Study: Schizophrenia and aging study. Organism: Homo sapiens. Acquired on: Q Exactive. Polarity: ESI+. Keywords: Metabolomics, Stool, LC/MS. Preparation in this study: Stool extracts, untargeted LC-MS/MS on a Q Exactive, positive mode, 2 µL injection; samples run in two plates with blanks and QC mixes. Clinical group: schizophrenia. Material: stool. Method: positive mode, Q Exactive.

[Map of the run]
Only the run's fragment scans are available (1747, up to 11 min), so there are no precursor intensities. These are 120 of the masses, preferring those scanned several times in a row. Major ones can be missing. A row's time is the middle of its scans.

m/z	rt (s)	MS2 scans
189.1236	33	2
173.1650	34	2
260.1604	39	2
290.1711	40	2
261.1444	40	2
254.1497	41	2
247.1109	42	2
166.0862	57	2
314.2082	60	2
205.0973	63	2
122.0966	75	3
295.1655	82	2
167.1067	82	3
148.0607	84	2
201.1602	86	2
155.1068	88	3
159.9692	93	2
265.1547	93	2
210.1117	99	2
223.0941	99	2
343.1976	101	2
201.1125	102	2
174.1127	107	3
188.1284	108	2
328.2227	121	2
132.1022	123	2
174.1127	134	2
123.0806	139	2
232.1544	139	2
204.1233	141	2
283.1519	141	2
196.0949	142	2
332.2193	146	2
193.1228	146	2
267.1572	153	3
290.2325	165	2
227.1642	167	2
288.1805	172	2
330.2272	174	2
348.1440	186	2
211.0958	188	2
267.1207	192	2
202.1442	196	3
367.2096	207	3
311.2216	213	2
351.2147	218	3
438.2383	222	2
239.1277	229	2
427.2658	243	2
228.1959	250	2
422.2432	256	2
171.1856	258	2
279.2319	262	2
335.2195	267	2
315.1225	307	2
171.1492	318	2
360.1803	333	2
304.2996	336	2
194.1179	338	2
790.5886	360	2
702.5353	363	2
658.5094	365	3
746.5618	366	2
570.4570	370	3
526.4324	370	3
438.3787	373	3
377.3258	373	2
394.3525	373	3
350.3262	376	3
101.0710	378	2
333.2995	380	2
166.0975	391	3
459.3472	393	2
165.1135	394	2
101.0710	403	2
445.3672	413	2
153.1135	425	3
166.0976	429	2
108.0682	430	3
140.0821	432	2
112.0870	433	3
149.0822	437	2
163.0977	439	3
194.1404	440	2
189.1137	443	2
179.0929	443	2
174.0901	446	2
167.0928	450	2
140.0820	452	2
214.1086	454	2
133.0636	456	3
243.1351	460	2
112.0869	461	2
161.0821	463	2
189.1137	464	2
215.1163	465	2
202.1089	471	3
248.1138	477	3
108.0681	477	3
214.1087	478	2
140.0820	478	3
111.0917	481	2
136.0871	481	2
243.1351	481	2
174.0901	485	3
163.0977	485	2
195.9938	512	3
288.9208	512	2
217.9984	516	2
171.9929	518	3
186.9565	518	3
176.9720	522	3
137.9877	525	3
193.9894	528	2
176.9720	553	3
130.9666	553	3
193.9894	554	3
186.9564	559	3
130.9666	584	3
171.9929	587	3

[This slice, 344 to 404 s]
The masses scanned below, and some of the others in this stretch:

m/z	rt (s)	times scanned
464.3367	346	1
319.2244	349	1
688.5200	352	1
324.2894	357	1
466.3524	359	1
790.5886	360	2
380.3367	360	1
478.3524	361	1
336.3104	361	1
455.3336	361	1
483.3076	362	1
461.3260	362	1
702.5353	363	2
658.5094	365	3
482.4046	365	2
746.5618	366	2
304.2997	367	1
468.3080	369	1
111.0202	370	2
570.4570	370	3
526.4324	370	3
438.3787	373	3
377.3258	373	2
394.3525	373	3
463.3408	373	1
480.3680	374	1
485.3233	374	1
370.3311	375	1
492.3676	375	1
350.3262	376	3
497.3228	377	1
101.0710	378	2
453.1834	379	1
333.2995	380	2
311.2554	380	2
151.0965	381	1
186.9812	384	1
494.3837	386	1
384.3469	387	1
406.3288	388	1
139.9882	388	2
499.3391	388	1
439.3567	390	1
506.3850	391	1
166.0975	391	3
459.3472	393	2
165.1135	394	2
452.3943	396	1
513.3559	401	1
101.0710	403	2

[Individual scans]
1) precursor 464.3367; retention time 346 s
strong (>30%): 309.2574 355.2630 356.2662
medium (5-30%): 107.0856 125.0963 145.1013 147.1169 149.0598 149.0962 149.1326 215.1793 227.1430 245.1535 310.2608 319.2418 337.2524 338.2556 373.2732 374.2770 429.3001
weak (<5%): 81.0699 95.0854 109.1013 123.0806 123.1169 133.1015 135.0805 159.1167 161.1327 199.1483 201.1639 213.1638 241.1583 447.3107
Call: C27H46NO5+; most likely C27H42O5 as [M+NH4]+. No structure assigned. Likely class: Steroids and steroid derivatives.
Peak assignments: 81.0699 C6H9+; 107.0856 C8H11+; 109.1013 C8H13+; 125.0963 C8H13O+; 145.1013 C11H13+; 147.1169 C11H15+; 149.0598 C9H9O2+; 149.0962 C10H13O+; 149.1326 C11H17+; 199.1483 C15H19+; 215.1793 C16H23+; 227.1430 C16H19O+; 245.1535 C16H21O2+; 319.2418 C24H31+; 337.2524 C24H33O+; 355.2630 C24H35O2+; 373.2732 C24H37O3+ (C3H9NO2 lost); 429.3001 C27H41O4+ (H2O + NH3 lost)
Candidates for C27H42O5 [M+NH4]+, with the chance of each: 0.13 CCC(=O)OC1CCC2(C)C(CCC3C2CC(=O)C2(C)C(C(C)CCC(=O)O)CCC32)C1 (in silico); 0.11 COC(=O)CCC(C)C1CCC2C3CCC4CC(OC(C)=O)CCC4(C)C3CC(=O)C12C; 0.76 something else

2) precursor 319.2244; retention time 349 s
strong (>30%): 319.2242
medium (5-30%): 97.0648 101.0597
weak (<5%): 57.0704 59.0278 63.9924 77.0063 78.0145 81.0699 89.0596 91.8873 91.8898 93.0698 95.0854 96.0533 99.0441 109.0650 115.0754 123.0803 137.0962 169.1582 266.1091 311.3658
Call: The ion is C18H32NaO3+. This ion alone may not settle the call.
Peak assignments: 57.0704 C4H9+; 81.0699 C6H9+; 93.0698 C7H9+; 95.0854 C7H11+; 97.0648 C6H9O+; 99.0441 C5H7O2+; 101.0597 C5H9O2+; 109.0650 C7H9O+; 115.0754 C6H11O2+; 123.0803 C8H11O+; 137.0962 C9H13O+; 169.1582 C11H21O+; 319.2242 precursor

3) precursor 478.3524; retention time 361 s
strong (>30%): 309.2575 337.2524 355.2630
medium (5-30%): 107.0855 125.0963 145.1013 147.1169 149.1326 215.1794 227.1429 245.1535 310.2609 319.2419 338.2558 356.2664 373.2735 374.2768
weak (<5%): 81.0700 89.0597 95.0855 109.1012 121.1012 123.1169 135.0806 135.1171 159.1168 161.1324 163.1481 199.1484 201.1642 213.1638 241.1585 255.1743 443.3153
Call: The ion is C28H48NO5+. Some main peaks are unassigned, so the spectrum may be mixed.

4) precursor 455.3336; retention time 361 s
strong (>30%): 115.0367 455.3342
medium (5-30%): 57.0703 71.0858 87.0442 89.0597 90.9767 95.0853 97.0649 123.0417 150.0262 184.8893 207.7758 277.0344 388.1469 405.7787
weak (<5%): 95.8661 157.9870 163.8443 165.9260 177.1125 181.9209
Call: C24H48NaO6+; most likely C24H48O6 as [M+Na]+. No structure assigned. This scan alone may not settle the call.
Peak assignments: 57.0703 C4H9+; 71.0858 C5H11+; 87.0442 C4H7O2+; 95.0853 C7H11+; 97.0649 C6H9O+; 115.0367 C3H8NaO3+; 123.0417 C5H8NaO2+; 455.3342 precursor

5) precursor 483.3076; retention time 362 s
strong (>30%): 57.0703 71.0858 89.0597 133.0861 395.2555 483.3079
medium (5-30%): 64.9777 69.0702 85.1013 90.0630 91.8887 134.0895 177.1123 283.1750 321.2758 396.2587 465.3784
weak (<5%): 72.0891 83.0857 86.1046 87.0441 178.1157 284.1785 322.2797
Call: C28H44NaO5+; most likely C28H44O5 as [M+Na]+. No structure assigned. Likely class: Steroids and steroid derivatives. This ion alone may not settle the call.
Peak assignments: 57.0703 C4H9+; 69.0702 C5H9+; 71.0858 C5H11+; 83.0857 C6H11+; 85.1013 C6H13+; 87.0441 C4H7O2+; 321.2758 C19H38NaO2+; 395.2555 C24H36NaO3+ (C4H8O2 lost); 483.3079 precursor

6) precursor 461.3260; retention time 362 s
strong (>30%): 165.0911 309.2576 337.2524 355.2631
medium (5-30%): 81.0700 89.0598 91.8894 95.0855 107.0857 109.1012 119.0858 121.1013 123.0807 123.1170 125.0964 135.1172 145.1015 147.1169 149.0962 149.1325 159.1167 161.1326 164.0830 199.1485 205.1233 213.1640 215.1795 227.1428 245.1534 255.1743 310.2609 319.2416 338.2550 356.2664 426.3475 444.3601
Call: Comes out with scan 5, and together they fit one molecule, C28H44O5, as [M+Na]+ there and [M+H]+ here. That would make the ion C28H45O5+.
Peak assignments: 81.0700 C6H9+; 95.0855 C7H11+; 107.0857 C8H11+; 109.1012 C8H13+; 119.0858 C9H11+; 121.1013 C9H13+; 123.0807 C8H11O+; 123.1170 C9H15+; 125.0964 C8H13O+; 135.1172 C10H15+; 145.1015 C11H13+; 147.1169 C11H15+; 149.0962 C10H13O+; 149.1325 C11H17+; 159.1167 C12H15+; 161.1326 C12H17+; 165.0911 C10H13O2+; 199.1485 C15H19+; 205.1233 C13H17O2+; 213.1640 C16H21+; 215.1795 C16H23+; 227.1428 C16H19O+; 245.1534 C16H21O2+; 255.1743 C18H23O+; 309.2576 C23H33+; 355.2631 C24H35O2+
Candidates, with the chance of each: 0.12 CC(CCC(=O)OCCOCCO)C1CCC2C3CCC4CC(O)CCC4(C)C3CC(=O)C12C as [M+H-H2O]+ (in silico); 0.10 CCOC(=O)C1CCC2(C)C(CCC3C2CC(=O)C2(C)C(C(C)CCC(=O)OC)CCC32)C1 as [M+H]+; 0.09 CC(CCC(=O)OCC=CCO)C1CCC2C3CCC4CC(O)CCC4(C)C3CC(=O)C12C as [M+H]+; 0.03 CCOC(=O)CCC(C)C1CCC2C3CCC4CC(OC(C)=O)CCC4(C)C3CC(=O)C12C as [M+H]+; 0.66 something else

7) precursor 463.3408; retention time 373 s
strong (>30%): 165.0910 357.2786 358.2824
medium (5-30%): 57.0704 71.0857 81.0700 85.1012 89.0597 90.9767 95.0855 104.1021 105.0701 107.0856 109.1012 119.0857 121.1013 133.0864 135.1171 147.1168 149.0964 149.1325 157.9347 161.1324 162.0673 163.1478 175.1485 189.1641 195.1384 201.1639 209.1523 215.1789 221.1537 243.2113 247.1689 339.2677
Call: Ion formula probably C28H47O5+.
Peak assignments: 57.0704 C4H9+; 71.0857 C5H11+; 81.0700 C6H9+; 85.1012 C6H13+; 95.0855 C7H11+; 105.0701 C8H9+; 107.0856 C8H11+; 109.1012 C8H13+; 119.0857 C9H11+; 121.1013 C9H13+; 135.1171 C10H15+; 147.1168 C11H15+; 149.0964 C10H13O+; 149.1325 C11H17+; 161.1324 C12H17+; 163.1478 C12H19+; 165.0910 C10H13O2+; 175.1485 C13H19+; 189.1641 C14H21+; 195.1384 C12H19O2+; 201.1639 C15H21+; 215.1789 C16H23+; 221.1537 C14H21O2+; 243.2113 C18H27+; 247.1689 C16H23O2+; 357.2786 C24H37O2+

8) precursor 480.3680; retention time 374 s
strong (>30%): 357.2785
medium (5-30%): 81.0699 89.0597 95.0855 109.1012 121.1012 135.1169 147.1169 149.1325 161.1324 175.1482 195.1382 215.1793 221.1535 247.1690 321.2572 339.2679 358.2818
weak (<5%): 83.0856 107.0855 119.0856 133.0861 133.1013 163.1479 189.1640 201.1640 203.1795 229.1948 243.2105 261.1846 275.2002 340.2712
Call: Ion formula probably C28H50NO5+. Some main peaks are unassigned, so the spectrum may be mixed.

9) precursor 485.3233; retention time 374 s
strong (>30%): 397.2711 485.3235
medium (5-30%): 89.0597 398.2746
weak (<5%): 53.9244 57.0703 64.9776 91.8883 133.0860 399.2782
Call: [M+Na]+ of C28H46O5; a weak lead is CC(CCC(=O)OCC=CCO)C1CCC2C3CCC4CC(O)CCC4(C)C3CC(O)C12C or something close to it. This ion alone may not settle the call.
Peak assignments: 57.0703 C4H9+; 397.2711 C24H38NaO3+ (C4H8O2 lost); 485.3235 precursor

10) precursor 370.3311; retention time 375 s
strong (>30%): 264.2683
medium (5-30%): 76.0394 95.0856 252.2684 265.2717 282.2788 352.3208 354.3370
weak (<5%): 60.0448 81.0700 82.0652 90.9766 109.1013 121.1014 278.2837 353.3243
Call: Tentatively the lipid Cer 22:1;O2 (C22H43NO3, [M+H]+).
Peak assignments: 76.0394 C2H6NO2+; 82.0652 C5H8N+; 95.0856 C7H11+; 109.1013 C8H13+; 252.2684 C17H34N+; 264.2683 C18H34N+; 282.2788 C18H36NO+ (C4H8O2 lost); 352.3208 C22H42NO2+ (H2O lost)

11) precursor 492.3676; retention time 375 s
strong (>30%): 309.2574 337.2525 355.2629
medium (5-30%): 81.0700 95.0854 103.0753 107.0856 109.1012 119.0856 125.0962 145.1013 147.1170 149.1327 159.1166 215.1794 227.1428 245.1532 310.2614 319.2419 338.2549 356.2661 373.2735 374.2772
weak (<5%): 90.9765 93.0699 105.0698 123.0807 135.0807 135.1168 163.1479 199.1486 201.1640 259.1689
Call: C29H50NO5+; most likely C29H46O5 as [M+NH4]+. No structure assigned. Some main peaks are unassigned, so the spectrum may be mixed.

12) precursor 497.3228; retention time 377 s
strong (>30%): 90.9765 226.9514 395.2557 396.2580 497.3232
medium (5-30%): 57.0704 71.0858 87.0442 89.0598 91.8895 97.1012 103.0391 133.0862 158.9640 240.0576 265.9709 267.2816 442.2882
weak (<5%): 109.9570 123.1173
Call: Elutes with scan 11, and together they fit one molecule, C29H46O5, as [M+NH4]+ there and [M+Na]+ here. The ion is then C29H46NaO5+.

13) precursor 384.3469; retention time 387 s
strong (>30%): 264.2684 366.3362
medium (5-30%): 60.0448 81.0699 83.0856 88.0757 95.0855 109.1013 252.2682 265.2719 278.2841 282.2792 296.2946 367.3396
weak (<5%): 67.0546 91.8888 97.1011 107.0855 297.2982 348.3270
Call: Probably Cer 23:1;O2, C23H45NO3, as [M+H]+.
Peak assignments: 60.0448 C2H6NO+; 67.0546 C5H7+; 81.0699 C6H9+; 83.0856 C6H11+; 88.0757 C4H10NO+; 95.0855 C7H11+; 97.1011 C7H13+; 109.1013 C8H13+; 252.2682 C17H34N+; 264.2684 C18H34N+; 278.2841 C19H36N+; 282.2792 C18H36NO+; 296.2946 C19H38NO+ (C4H8O2 lost); 366.3362 C23H44NO2+ (H2O lost)

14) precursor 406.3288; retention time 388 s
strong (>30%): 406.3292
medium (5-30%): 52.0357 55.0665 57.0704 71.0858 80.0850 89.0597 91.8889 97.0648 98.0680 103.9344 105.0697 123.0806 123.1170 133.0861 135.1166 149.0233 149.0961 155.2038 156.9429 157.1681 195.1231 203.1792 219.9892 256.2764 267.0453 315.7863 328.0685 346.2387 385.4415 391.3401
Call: Appears at about the same time as scan 13, and together they fit one molecule, C23H45NO3, as [M+H]+ there and [M+Na]+ here. So this ion is probably C23H45NNaO3+.
Peak assignments: 57.0704 C4H9+; 71.0858 C5H11+; 97.0648 C6H9O+; 105.0697 C8H9+; 123.0806 C8H11O+; 123.1170 C9H15+; 135.1166 C10H15+; 149.0961 C10H13O+; 203.1792 C15H23+; 406.3292 precursor

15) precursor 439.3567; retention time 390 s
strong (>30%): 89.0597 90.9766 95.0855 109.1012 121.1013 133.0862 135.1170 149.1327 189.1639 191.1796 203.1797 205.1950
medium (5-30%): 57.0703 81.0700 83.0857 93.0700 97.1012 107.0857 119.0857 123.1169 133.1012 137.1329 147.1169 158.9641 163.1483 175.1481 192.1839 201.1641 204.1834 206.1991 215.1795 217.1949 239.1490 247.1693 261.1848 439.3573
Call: The ion is C30H47O2+. Likely class: Prenol lipids.
Peak assignments: 57.0703 C4H9+; 81.0700 C6H9+; 83.0857 C6H11+; 93.0700 C7H9+; 95.0855 C7H11+; 97.1012 C7H13+; 107.0857 C8H11+; 109.1012 C8H13+; 119.0857 C9H11+; 121.1013 C9H13+; 123.1169 C9H15+; 133.1012 C10H13+; 135.1170 C10H15+; 137.1329 C10H17+; 147.1169 C11H15+; 149.1327 C11H17+; 163.1483 C12H19+; 175.1481 C13H19+; 189.1639 C14H21+; 191.1796 C14H23+; 201.1641 C15H21+; 203.1797 C15H23+; 205.1950 C15H25+; 215.1795 C16H23+; 217.1949 C16H25+; 247.1693 C16H23O2+; 261.1848 C17H25O2+; 439.3573 precursor

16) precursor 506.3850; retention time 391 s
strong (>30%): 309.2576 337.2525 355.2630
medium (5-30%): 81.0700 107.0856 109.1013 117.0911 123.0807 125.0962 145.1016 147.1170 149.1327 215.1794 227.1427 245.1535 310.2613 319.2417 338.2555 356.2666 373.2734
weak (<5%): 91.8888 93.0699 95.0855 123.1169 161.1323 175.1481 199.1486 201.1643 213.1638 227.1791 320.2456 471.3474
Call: Ion formula probably C30H52NO5+. Some main peaks are unassigned, so the spectrum may be mixed.

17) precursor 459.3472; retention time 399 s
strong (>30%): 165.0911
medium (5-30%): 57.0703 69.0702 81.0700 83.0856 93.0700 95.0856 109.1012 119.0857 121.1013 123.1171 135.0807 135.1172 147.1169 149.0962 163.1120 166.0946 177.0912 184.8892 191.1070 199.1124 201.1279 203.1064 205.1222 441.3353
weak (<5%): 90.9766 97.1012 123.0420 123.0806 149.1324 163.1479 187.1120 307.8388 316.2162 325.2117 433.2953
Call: The ion is C29H47O4+. Likely class: Prenol lipids.
Peak assignments: 57.0703 C4H9+; 69.0702 C5H9+; 81.0700 C6H9+; 83.0856 C6H11+; 93.0700 C7H9+; 95.0856 C7H11+; 97.1012 C7H13+; 109.1012 C8H13+; 119.0857 C9H11+; 121.1013 C9H13+; 123.0806 C8H11O+; 123.1171 C9H15+; 135.0807 C9H11O+; 135.1172 C10H15+; 147.1169 C11H15+; 149.0962 C10H13O+; 163.1120 C11H15O+; 163.1479 C12H19+; 165.0911 C10H13O2+; 177.0912 C11H13O2+; 187.1120 C13H15O+; 191.1070 C12H15O2+; 199.1124 C14H15O+; 201.1279 C14H17O+; 203.1064 C13H15O2+; 205.1222 C13H17O2+; 441.3353 C29H45O3+ (H2O lost)

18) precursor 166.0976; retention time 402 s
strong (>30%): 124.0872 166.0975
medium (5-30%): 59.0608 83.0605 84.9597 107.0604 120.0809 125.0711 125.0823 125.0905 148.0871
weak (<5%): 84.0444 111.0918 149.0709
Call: C8H12N3O+; most likely C8H11N3O as [M+H]+. No structure assigned.
Peak assignments: 59.0608 C2H7N2+; 83.0605 C4H7N2+ (C4H5NO lost); 107.0604 C6H7N2+ (C2H5NO lost); 124.0872 C6H10N3+ (C2H2O lost); 125.0711 C6H9N2O+ (C2H3N lost); 148.0871 C8H10N3+ (H2O lost); 166.0975 precursor
Candidates for C8H11N3O [M+H]+, with the chance of each: 0.09 N-(2,5-dimethylpyrimidin-4-yl)acetamide, CC(=O)Nc1nc(C)ncc1C (in silico); 0.04 CC(=O)Nc1cnc(C)nc1C (in silico); 0.04 CC(=O)Nc1nc(C)cnc1C (in silico); 0.83 something else

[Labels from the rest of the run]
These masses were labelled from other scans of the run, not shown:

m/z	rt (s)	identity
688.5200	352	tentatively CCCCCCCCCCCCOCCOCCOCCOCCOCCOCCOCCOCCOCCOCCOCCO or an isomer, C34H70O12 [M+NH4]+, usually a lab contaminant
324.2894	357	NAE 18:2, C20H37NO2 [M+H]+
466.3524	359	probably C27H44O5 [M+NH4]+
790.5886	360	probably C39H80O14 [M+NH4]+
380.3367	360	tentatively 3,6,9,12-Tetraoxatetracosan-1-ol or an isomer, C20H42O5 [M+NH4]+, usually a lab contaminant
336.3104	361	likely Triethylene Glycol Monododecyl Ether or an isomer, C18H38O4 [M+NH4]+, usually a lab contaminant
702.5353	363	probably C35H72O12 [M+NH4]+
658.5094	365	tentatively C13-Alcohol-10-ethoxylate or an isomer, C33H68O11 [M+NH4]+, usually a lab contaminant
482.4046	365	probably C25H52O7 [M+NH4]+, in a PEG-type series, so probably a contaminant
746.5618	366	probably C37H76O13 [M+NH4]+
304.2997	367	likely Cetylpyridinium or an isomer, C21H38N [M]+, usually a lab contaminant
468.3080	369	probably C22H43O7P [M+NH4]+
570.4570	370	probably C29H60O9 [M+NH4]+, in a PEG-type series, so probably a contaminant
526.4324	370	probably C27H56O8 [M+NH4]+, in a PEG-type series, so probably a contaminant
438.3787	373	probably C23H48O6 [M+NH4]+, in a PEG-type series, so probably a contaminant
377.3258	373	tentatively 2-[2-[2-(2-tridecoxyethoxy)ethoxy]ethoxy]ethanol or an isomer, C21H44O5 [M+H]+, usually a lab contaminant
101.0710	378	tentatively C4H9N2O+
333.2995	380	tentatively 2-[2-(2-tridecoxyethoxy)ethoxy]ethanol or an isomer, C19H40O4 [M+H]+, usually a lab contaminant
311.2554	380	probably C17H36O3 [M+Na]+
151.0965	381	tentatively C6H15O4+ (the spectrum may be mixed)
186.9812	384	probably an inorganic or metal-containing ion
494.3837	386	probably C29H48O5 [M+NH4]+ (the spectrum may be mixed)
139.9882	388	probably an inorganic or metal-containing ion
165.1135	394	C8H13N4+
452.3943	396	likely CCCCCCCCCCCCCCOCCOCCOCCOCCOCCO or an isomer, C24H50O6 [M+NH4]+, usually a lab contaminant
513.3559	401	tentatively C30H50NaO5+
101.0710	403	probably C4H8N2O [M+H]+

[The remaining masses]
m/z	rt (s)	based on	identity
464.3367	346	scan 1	probably C27H42O5 [M+NH4]+
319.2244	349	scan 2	probably C18H32NaO3+
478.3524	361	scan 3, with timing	probably [M+NH4]+ of the molecule that gives 461.3260 (C28H44O5)
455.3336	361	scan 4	probably C24H48O6 [M+Na]+
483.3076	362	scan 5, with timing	probably [M+Na]+ of the molecule that gives 461.3260 (C28H44O5)
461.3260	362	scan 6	probably C28H44O5 [M+H]+
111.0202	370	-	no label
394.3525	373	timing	probably [M+NH4]+ of the molecule that gives 377.3258 (C21H44O5), usually a lab contaminant
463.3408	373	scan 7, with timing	probably [M+H]+ of the molecule that gives 485.3233 (C28H46O5)
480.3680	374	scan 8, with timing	probably [M+NH4]+ of the molecule that gives 485.3233 (C28H46O5)
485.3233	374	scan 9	tentatively CC(CCC(=O)OCC=CCO)C1CCC2C3CCC4CC(O)CCC4(C)C3CC(O)C12C or an isomer, C28H46O5 [M+Na]+
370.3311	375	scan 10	tentatively Cer 22:1;O2, C22H43NO3 [M+H]+
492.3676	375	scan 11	probably C29H46O5 [M+NH4]+ (the spectrum may be mixed)
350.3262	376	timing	probably [M+NH4]+ of the molecule that gives 333.2995 (tentatively 2-[2-(2-tridecoxyethoxy)ethoxy]ethanol or an isomer), usually a lab contaminant
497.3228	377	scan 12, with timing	probably [M+Na]+ of the molecule that gives 492.3676 (C29H46O5)
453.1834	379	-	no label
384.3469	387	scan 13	likely Cer 23:1;O2, C23H45NO3 [M+H]+
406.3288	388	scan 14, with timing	probably [M+Na]+ of the molecule that gives 384.3469 (likely Cer 23:1;O2)
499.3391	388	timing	probably [M+Na]+ of the molecule that gives 494.3837 (C29H48O5)
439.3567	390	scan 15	C30H47O2+
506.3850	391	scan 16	tentatively C30H52NO5+ (the spectrum may be mixed)
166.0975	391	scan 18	probably C8H11N3O [M+H]+
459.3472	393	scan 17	C29H47O4+

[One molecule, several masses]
- At 362 s, 3 masses probably come from one molecule, C28H44O5: 461.3260 [M+H]+, 483.3076 [M+Na]+ and 478.3524 [M+NH4]+.
- At 373 s, 2 masses probably come from one molecule, tentatively 2-[2-[2-(2-tridecoxyethoxy)ethoxy]ethoxy]ethanol or an isomer (C21H44O5), usually a lab contaminant: 377.3258 [M+H]+ and 394.3525 [M+NH4]+.
- At 374 s, 3 masses probably come from one molecule, tentatively CC(CCC(=O)OCC=CCO)C1CCC2C3CCC4CC(O)CCC4(C)C3CC(O)C12C or an isomer (C28H46O5): 485.3233 [M+Na]+, 463.3408 [M+H]+ and 480.3680 [M+NH4]+.
- At 375 s, 2 masses probably come from one molecule, C29H46O5: 492.3676 [M+NH4]+ and 497.3228 [M+Na]+.
- At 380 s, 2 masses probably come from one molecule, tentatively 2-[2-(2-tridecoxyethoxy)ethoxy]ethanol or an isomer (C19H40O4), usually a lab contaminant: 333.2995 [M+H]+ and 350.3262 [M+NH4]+.
- At 386 s, 2 masses probably come from one molecule, C29H48O5: 494.3837 [M+NH4]+ and 499.3391 [M+Na]+.
- At 387 s, 2 masses probably come from one molecule, likely Cer 23:1;O2 (C23H45NO3): 384.3469 [M+H]+ and 406.3288 [M+Na]+.